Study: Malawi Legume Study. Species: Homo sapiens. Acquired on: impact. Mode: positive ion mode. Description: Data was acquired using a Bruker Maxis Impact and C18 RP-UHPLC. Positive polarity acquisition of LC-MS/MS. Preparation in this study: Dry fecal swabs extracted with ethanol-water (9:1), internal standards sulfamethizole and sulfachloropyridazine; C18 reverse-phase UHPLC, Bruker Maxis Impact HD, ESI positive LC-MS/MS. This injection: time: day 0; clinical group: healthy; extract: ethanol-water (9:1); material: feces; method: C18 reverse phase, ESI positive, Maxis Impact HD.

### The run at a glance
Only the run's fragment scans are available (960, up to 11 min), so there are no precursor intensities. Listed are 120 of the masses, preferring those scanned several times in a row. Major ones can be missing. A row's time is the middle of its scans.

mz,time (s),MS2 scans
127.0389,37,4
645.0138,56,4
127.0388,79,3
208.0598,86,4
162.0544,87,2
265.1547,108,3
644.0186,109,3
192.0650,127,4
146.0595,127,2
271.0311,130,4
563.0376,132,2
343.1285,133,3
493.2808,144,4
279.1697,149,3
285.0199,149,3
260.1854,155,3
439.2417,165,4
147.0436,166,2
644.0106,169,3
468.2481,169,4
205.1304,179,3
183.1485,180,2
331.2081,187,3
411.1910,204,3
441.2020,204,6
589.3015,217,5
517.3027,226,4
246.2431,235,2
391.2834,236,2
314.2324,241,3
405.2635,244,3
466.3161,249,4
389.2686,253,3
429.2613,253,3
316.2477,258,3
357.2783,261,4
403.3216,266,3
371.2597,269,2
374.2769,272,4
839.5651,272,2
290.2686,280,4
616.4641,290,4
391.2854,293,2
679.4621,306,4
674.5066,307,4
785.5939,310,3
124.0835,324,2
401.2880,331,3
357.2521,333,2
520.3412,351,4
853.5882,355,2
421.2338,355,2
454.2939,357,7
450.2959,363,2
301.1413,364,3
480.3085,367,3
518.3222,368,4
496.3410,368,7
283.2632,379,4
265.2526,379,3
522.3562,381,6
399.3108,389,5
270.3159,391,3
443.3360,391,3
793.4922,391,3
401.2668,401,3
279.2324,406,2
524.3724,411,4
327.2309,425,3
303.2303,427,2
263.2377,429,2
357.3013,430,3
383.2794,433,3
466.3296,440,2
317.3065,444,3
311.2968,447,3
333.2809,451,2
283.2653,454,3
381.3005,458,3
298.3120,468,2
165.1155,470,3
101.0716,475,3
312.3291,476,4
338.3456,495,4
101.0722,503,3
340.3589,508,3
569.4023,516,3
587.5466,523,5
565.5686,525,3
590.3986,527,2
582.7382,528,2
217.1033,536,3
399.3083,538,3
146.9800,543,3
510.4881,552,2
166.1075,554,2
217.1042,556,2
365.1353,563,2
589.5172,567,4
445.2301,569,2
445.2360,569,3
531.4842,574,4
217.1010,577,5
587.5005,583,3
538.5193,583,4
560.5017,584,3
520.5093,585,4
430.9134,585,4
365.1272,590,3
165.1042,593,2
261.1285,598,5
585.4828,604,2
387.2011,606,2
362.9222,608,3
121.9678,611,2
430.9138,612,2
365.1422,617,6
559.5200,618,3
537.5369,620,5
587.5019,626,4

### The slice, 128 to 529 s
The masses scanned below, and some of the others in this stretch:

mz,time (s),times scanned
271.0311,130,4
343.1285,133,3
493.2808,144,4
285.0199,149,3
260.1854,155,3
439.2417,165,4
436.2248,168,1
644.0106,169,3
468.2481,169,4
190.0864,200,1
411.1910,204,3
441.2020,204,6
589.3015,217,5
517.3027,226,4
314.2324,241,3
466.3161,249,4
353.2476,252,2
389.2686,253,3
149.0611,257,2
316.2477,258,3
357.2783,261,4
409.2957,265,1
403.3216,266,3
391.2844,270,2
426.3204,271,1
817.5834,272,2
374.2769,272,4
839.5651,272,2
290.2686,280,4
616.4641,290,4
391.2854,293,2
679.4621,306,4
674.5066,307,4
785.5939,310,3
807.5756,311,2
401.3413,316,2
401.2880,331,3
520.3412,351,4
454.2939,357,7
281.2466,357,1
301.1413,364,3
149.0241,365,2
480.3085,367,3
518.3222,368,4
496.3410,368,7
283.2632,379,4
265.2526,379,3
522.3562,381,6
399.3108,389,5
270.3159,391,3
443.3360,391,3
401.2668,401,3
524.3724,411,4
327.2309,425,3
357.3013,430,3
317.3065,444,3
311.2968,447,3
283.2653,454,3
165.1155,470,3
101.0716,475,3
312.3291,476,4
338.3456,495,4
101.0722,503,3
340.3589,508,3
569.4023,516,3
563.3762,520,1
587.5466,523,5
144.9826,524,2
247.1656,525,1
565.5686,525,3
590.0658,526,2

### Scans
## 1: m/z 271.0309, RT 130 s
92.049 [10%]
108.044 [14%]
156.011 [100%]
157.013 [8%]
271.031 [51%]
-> Level 2: sulfamethizole | C9H10N4O2S2 | [M+H]+ | c1cc(S(=O)(=O)Nc2nnc(C)s2)ccc1N.
Annotated peaks: 92.049: C6H6N+ | 108.044: C6H6NO+ | 156.011: C6H6NO2S+ | 271.031: C9H11N4O2S2+ precursor

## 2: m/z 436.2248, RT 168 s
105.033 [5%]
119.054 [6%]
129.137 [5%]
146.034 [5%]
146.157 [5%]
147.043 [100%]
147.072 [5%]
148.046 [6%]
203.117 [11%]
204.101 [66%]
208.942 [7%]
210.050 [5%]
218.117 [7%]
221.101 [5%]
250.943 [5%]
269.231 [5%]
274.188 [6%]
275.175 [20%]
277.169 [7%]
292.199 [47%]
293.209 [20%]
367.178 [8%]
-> The ion is C25H30N3O4+.
Annotated peaks: 105.033: C7H5O+ | 146.034: C7H4N3O+ | 147.043: C9H7O2+ | 203.117: C12H15N2O+ | 204.101: C12H14NO2+ | 210.050: C8H8N3O4+ | 218.117: C13H16NO2+ | 275.175: C16H23N2O2+ | 277.169: C19H21N2+

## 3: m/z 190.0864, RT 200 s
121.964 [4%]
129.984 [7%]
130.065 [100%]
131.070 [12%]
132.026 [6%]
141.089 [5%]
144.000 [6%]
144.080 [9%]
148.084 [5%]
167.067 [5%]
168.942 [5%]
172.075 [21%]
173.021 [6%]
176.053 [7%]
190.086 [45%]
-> Ion C11H12NO2+, likely [M+H]+ of C11H11NO2; structure open.
Possible structures for C11H11NO2 [M+H]+ (probability): Indole-3-propionic acid, O=C(O)CCc1c[nH]c2ccccc12, p=23% | something else, p=77%
Annotated peaks: 130.065: C9H8N+ (loss of C2H4O2) | 144.080: C10H10N+ (loss of CH2O2) | 172.075: C11H10NO+ (loss of H2O) | 190.086: C11H12NO2+ precursor

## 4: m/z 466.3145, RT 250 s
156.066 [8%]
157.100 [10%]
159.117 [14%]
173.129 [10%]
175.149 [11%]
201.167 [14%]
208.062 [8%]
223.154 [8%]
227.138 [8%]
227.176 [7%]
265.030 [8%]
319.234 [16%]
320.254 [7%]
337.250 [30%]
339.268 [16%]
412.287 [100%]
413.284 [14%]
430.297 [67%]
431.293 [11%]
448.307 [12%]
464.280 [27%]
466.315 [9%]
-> Level 3: C26H43NO6 | [M+H]+ | glycocholic acid or isomer | CC(CCC(=O)NCC(=O)O)C1CCC2C3C(O)CC4CC(O)CCC4(C)C3CC(O)C12C.
Annotated peaks: 159.117: C12H15+ | 175.149: C13H19+ | 223.154: C10H23O5+ | 337.250: C24H33O+ | 412.287: C26H38NO3+ (loss of 3 H2O) | 430.297: C26H40NO4+ (loss of 2 H2O) | 448.307: C26H42NO5+ (loss of H2O) | 466.315: C26H44NO6+ precursor

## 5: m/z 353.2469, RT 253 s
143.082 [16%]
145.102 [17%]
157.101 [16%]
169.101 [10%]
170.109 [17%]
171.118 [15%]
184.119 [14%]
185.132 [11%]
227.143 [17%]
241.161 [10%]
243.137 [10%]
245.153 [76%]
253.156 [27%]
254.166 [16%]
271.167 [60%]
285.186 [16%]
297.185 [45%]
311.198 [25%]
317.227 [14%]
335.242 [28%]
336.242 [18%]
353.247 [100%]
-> The ion is C24H33O2+. May be an in-source fragment.
Annotated peaks: 145.102: C11H13+ | 157.101: C12H13+ | 169.101: C13H13+ | 185.132: C14H17+ | 227.143: C16H19O+ | 241.161: C17H21O+ | 243.137: C16H19O2+ | 245.153: C16H21O2+ | 271.167: C18H23O2+ (loss of C6H10) | 285.186: C19H25O2+ (loss of C5H8) | 297.185: C20H25O2+ (loss of C4H8) | 311.198: C21H27O2+ (loss of C3H6) | 317.227: C24H29+ (loss of 2 H2O) | 353.247: C24H33O2+ precursor

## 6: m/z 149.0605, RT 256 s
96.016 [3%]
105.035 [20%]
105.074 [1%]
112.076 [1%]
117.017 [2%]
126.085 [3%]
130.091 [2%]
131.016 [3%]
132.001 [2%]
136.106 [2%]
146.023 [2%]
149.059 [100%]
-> Ion C9H9O2+, likely [M+H]+ of C9H8O2; structure open.
Possible structures for C9H8O2 [M+H]+ (probability): Cinnamic acid, O=C(O)C=Cc1ccccc1, p=48% | Vinyl benzoate, C=COC(=O)c1ccccc1, p=11% | something else, p=41%
Annotated peaks: 105.035: C7H5O+ (loss of C2H4O) | 149.059: C9H9O2+ precursor

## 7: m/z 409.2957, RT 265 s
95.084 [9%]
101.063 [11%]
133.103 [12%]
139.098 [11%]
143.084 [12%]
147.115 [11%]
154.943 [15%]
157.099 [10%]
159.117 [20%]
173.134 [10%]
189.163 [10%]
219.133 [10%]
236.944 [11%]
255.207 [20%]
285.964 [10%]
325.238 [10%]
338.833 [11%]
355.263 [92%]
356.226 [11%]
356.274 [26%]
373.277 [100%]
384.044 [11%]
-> The ion is C24H41O5+. Likely class: Steroids and steroid derivatives.
Annotated peaks: 159.117: C12H15+ | 173.134: C13H17+ | 189.163: C14H21+ | 325.238: C19H33O4+ (loss of C5H8O) | 355.263: C24H35O2+ (loss of 3 H2O) | 373.277: C24H37O3+ (loss of 2 H2O)

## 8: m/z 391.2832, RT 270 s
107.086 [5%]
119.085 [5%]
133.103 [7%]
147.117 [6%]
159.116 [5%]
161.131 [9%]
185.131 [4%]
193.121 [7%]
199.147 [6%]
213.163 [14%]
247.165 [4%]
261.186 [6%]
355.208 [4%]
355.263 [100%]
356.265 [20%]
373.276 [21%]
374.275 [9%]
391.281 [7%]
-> The ion is C24H39O4+.
Annotated peaks: 107.086: C8H11+ | 119.085: C9H11+ | 147.117: C11H15+ | 159.116: C12H15+ | 161.131: C12H17+ | 193.121: C12H17O2+ | 199.147: C15H19+ | 213.163: C16H21+ | 261.186: C17H25O2+ | 355.263: C24H35O2+ (loss of 2 H2O) | 373.276: C24H37O3+ (loss of H2O) | 391.281: C24H39O4+ precursor

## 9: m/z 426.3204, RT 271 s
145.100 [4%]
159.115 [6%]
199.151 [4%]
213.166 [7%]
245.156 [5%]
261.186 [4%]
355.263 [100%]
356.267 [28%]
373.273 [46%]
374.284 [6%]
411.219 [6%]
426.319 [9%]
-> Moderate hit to cholic acid, CC(CCC(=O)O)C1CCC2C3C(O)CC4CC(O)CCC4(C)C3CC(O)C12C; C24H40O5 as [M+NH4]+. The formula is firmer than the structure.
Annotated peaks: 145.100: C11H13+ | 355.263: C24H35O2+ | 373.273: C24H37O3+ (loss of 2 H2O + NH3) | 426.319: C24H44NO5+ precursor

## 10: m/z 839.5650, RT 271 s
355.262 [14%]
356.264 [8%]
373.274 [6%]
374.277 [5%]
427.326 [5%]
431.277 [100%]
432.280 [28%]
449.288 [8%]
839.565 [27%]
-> Elutes with scan 9, and the two masses fit one molecule, C24H40O5, as [M+NH4]+ there and [2M+Na]+ here. So this ion is probably C48H80NaO10+.

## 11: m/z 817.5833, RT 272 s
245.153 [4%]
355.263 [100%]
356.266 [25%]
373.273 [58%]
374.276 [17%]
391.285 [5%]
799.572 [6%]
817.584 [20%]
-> Comes out with scan 9, and the two masses fit one molecule, C24H40O5, as [M+NH4]+ there and [2M+H]+ here. That would make the ion C48H81O10+.
Annotated peaks: 245.153: C16H21O2+ | 355.263: C24H35O2+ | 373.273: C24H37O3+ | 391.285: C24H39O4+ | 799.572: C48H79O9+ (loss of H2O) | 817.584: C48H81O10+ precursor

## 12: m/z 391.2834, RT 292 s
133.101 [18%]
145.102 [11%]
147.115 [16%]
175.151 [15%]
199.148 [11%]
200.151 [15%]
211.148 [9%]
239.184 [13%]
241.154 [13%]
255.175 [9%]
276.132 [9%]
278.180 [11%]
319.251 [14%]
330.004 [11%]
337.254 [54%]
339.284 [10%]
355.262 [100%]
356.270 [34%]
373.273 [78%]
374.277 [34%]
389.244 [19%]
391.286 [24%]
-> The ion is C24H39O4+.
Annotated peaks: 133.101: C10H13+ | 145.102: C11H13+ | 199.148: C15H19+ | 211.148: C16H19+ | 337.254: C24H33O+ (loss of 3 H2O) | 355.262: C24H35O2+ (loss of 2 H2O) | 373.273: C24H37O3+ (loss of H2O) | 391.286: C24H39O4+ precursor

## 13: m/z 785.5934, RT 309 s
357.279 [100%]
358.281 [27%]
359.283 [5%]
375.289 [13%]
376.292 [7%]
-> The ion is C48H81O8+. Likely class: Steroids and steroid derivatives.
Annotated peaks: 357.279: C24H37O2+ | 375.289: C24H39O3+

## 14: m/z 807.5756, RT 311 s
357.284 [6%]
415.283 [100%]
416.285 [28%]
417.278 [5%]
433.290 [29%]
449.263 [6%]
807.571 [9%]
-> The ion is C48H80NaO8+.

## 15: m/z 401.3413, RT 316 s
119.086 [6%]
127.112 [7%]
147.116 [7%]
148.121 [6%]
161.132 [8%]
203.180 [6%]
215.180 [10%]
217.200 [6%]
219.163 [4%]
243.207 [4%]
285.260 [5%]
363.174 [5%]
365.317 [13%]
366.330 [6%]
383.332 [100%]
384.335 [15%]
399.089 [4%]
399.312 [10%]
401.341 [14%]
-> Ion C27H45O2+, likely [M+H]+ of C27H44O2; structure open.
Possible structures for C27H44O2 [M+H]+ (probability): alfacalcidol, C=C1C(=CC=C2CCCC3(C)C2CCC3C(C)CCCC(C)C)CC(O)CC1O, p=35% | cholesta-5,7-dien-3beta,25-diol, CC(CCCC(C)(C)O)C1CCC2C3=CC=C4CC(O)CCC4(C)C3CCC21C, p=10% | CC(CO)CCCC(C)C1CCC2C3=CCC4CC(=O)CCC4(C)C3CCC21C, p=7% | 25-epoxycholesterol, CC(CCC1OC1(C)C)C1CCC2C3CC=C4CC(O)CCC4(C)C3CCC12C, p=6% | 3beta-hydroxy-5-cholesten-26-al, CC(C=O)CCCC(C)C1CCC2C3CC=C4CC(O)CCC4(C)C3CCC12C, p=5% | something else, p=37%
Annotated peaks: 119.086: C9H11+ | 127.112: C8H15O+ | 147.116: C11H15+ | 161.132: C12H17+ | 203.180: C15H23+ | 215.180: C16H23+ | 285.260: C21H33+ | 383.332: C27H43O+ (loss of H2O) | 401.341: C27H45O2+ precursor

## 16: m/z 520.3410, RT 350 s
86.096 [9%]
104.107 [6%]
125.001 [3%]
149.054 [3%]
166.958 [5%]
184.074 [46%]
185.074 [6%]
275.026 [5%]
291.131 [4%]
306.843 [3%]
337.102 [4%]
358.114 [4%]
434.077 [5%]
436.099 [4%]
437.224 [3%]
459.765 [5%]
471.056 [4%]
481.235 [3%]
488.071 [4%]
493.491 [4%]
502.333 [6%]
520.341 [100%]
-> Level 3: LPC 18:2 | C26H50NO7P | [M+H]+.
Annotated peaks: 86.096: C5H12N+ | 104.107: C5H14NO+ | 502.333: C26H49NO6P+ (loss of H2O) | 520.341: C26H51NO7P+ precursor

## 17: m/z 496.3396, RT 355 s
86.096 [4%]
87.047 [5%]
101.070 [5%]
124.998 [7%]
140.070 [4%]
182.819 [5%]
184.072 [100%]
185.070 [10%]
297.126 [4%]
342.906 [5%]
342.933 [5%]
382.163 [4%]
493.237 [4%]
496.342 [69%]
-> Level 3: LPC 16:0 | C24H50NO7P | [M+H]+.
Annotated peaks: 86.096: C5H12N+ | 140.070: C7H10NO2+ | 184.072: C5H15NO4P+ | 496.342: C24H51NO7P+ precursor

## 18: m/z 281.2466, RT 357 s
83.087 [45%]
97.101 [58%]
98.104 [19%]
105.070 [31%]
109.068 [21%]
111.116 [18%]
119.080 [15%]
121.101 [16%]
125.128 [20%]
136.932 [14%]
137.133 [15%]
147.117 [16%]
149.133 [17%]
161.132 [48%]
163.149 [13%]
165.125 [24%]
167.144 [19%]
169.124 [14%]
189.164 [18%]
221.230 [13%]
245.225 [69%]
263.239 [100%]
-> The ion is C18H33O2+.
Annotated peaks: 97.101: C7H13+ | 105.070: C8H9+ | 121.101: C9H13+ | 137.133: C10H17+ | 147.117: C11H15+ | 149.133: C11H17+ | 163.149: C12H19+ | 167.144: C11H19O+ | 169.124: C10H17O2+ | 245.225: C18H29+ (loss of 2 H2O) | 263.239: C18H31O+ (loss of H2O)

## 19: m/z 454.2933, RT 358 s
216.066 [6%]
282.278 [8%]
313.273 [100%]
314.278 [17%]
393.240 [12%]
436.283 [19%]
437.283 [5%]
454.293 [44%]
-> LPE 16:0, C21H44NO7P, [M+H]+; lysophosphatidylethanolamine by its class-specific fragments.
Annotated peaks: 282.278: C18H36NO+ | 313.273: C19H37O3+ | 393.240: C19H38O6P+ (loss of C2H7NO) | 436.283: C21H43NO6P+ (loss of H2O) | 454.293: C21H45NO7P+ precursor

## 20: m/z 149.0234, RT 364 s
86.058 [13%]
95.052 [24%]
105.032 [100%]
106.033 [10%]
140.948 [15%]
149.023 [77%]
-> The ion is C8H5O3+.
Annotated peaks: 105.032: C7H5O+ (loss of CO2) | 149.023: C8H5O3+ precursor

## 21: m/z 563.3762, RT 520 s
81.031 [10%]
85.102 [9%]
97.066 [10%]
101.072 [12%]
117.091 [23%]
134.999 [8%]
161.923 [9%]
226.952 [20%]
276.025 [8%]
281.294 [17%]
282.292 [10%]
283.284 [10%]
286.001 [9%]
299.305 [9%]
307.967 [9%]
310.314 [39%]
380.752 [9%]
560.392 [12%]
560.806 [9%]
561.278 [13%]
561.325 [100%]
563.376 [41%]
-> Fragments with one fitting formula: 97.066 C6H9O+, 85.102 C6H13+.

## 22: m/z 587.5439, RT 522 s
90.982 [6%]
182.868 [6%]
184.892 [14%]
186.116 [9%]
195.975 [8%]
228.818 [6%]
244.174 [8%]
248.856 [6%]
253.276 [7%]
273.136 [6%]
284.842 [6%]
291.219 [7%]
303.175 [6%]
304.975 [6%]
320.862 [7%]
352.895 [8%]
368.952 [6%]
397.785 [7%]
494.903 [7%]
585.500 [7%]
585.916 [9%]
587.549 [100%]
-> Best ion formula, uncertain: C36H72N2NaO2+. This ion alone may not settle the call.

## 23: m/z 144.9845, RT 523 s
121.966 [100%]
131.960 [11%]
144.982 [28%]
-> Best ion formula, uncertain: C5H2N2NaS+. A better scan would help confirm this. Much of the strong signal is not assigned to this ion.

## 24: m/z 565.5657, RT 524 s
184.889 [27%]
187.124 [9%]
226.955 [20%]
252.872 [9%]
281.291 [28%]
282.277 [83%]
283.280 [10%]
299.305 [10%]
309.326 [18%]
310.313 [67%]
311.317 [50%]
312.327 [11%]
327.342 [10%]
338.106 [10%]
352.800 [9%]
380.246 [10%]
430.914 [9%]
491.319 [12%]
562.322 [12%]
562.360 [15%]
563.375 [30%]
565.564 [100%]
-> Best ion formula, uncertain: C36H73N2O2+.

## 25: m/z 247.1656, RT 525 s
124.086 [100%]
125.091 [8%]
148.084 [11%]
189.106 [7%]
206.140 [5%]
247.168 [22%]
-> The ion is C12H19N6+. A better scan would help confirm this.
Annotated peaks: 124.086: C6H10N3+ | 206.140: C10H16N5+ (loss of C2H3N) | 247.168: C12H19N6+ precursor

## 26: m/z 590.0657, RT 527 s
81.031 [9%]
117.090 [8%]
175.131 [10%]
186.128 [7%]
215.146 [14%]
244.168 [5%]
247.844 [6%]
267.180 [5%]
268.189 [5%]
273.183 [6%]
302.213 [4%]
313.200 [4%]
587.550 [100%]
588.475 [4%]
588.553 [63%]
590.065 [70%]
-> Reads as inorganic or metal-containing ion. A better scan would help confirm this.

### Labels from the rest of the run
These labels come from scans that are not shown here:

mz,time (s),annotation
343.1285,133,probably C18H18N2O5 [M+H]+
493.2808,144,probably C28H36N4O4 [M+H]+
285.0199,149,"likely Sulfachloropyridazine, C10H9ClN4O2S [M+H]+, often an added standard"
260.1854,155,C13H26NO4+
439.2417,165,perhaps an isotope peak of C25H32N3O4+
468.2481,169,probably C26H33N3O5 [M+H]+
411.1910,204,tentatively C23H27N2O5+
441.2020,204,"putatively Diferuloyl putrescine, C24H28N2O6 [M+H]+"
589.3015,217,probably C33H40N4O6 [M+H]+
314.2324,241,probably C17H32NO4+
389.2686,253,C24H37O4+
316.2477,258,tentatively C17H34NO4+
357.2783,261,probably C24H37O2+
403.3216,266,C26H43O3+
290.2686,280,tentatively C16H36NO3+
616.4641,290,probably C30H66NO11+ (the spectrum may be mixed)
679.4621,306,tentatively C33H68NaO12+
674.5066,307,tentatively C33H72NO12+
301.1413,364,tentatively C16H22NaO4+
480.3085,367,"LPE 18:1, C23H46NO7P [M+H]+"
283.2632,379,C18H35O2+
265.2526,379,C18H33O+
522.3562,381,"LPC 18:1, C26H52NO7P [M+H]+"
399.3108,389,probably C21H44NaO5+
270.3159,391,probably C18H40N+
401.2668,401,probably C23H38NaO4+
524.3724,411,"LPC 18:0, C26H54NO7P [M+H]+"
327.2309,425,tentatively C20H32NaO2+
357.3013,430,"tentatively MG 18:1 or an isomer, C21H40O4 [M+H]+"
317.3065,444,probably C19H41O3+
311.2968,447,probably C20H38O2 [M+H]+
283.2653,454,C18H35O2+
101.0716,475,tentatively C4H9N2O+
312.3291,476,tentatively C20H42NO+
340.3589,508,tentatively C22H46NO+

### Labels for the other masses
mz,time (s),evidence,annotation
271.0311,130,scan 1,"putatively sulfamethizole, C9H10N4O2S2 [M+H]+, often an added standard"
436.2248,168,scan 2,C25H30N3O4+
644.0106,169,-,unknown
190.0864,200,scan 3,probably C11H11NO2 [M+H]+
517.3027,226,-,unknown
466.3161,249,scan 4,"tentatively glycocholic acid or an isomer, C26H43NO6 [M+H]+"
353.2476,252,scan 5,C24H33O2+
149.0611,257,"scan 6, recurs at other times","probably C9H8O2 [M+H]+ (perhaps background, or a peak's tail)"
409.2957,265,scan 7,C24H41O5+
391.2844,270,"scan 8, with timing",probably [M+H-H2O]+ of the molecule that gives 426.3204 (tentatively cholic acid or an isomer)
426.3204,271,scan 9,"tentatively cholic acid or an isomer, C24H40O5 [M+NH4]+"
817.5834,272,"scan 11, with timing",probably [2M+H]+ of the molecule that gives 426.3204 (tentatively cholic acid or an isomer)
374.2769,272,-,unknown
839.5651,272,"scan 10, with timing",probably [2M+Na]+ of the molecule that gives 426.3204 (tentatively cholic acid or an isomer)
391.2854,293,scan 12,C24H39O4+
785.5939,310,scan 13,C48H81O8+
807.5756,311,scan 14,C48H80NaO8+
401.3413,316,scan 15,probably C27H44O2 [M+H]+
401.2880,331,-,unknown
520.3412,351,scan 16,"LPC 18:2, C26H50NO7P [M+H]+"
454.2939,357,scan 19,"LPE 16:0, C21H44NO7P [M+H]+"
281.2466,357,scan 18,C18H33O2+
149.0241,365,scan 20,C8H5O3+
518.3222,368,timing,probably [M+Na]+ of the molecule that gives 496.3410 (LPC 16:0)
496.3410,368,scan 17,"LPC 16:0, C24H50NO7P [M+H]+"
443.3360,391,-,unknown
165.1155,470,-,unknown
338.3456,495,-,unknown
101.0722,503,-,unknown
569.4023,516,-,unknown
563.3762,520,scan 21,unknown
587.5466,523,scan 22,tentatively C36H72N2NaO2+
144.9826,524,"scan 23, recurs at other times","tentatively C5H2N2NaS+ (the spectrum may be mixed) (perhaps background, or a peak's tail)"
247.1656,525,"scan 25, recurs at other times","probably C12H19N6+ (perhaps background, or a peak's tail)"
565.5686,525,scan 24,tentatively C36H73N2O2+
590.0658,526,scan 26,probably an inorganic or metal-containing ion

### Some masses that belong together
- At 271 s, 4 masses probably come from one molecule, tentatively cholic acid or an isomer (C24H40O5): 426.3204 [M+NH4]+, 391.2844 [M+H-H2O]+, 817.5834 [2M+H]+ and 839.5651 [2M+Na]+.
- At 368 s, 2 masses probably come from one molecule, LPC 16:0 (C24H50NO7P): 496.3410 [M+H]+ and 518.3222 [M+Na]+.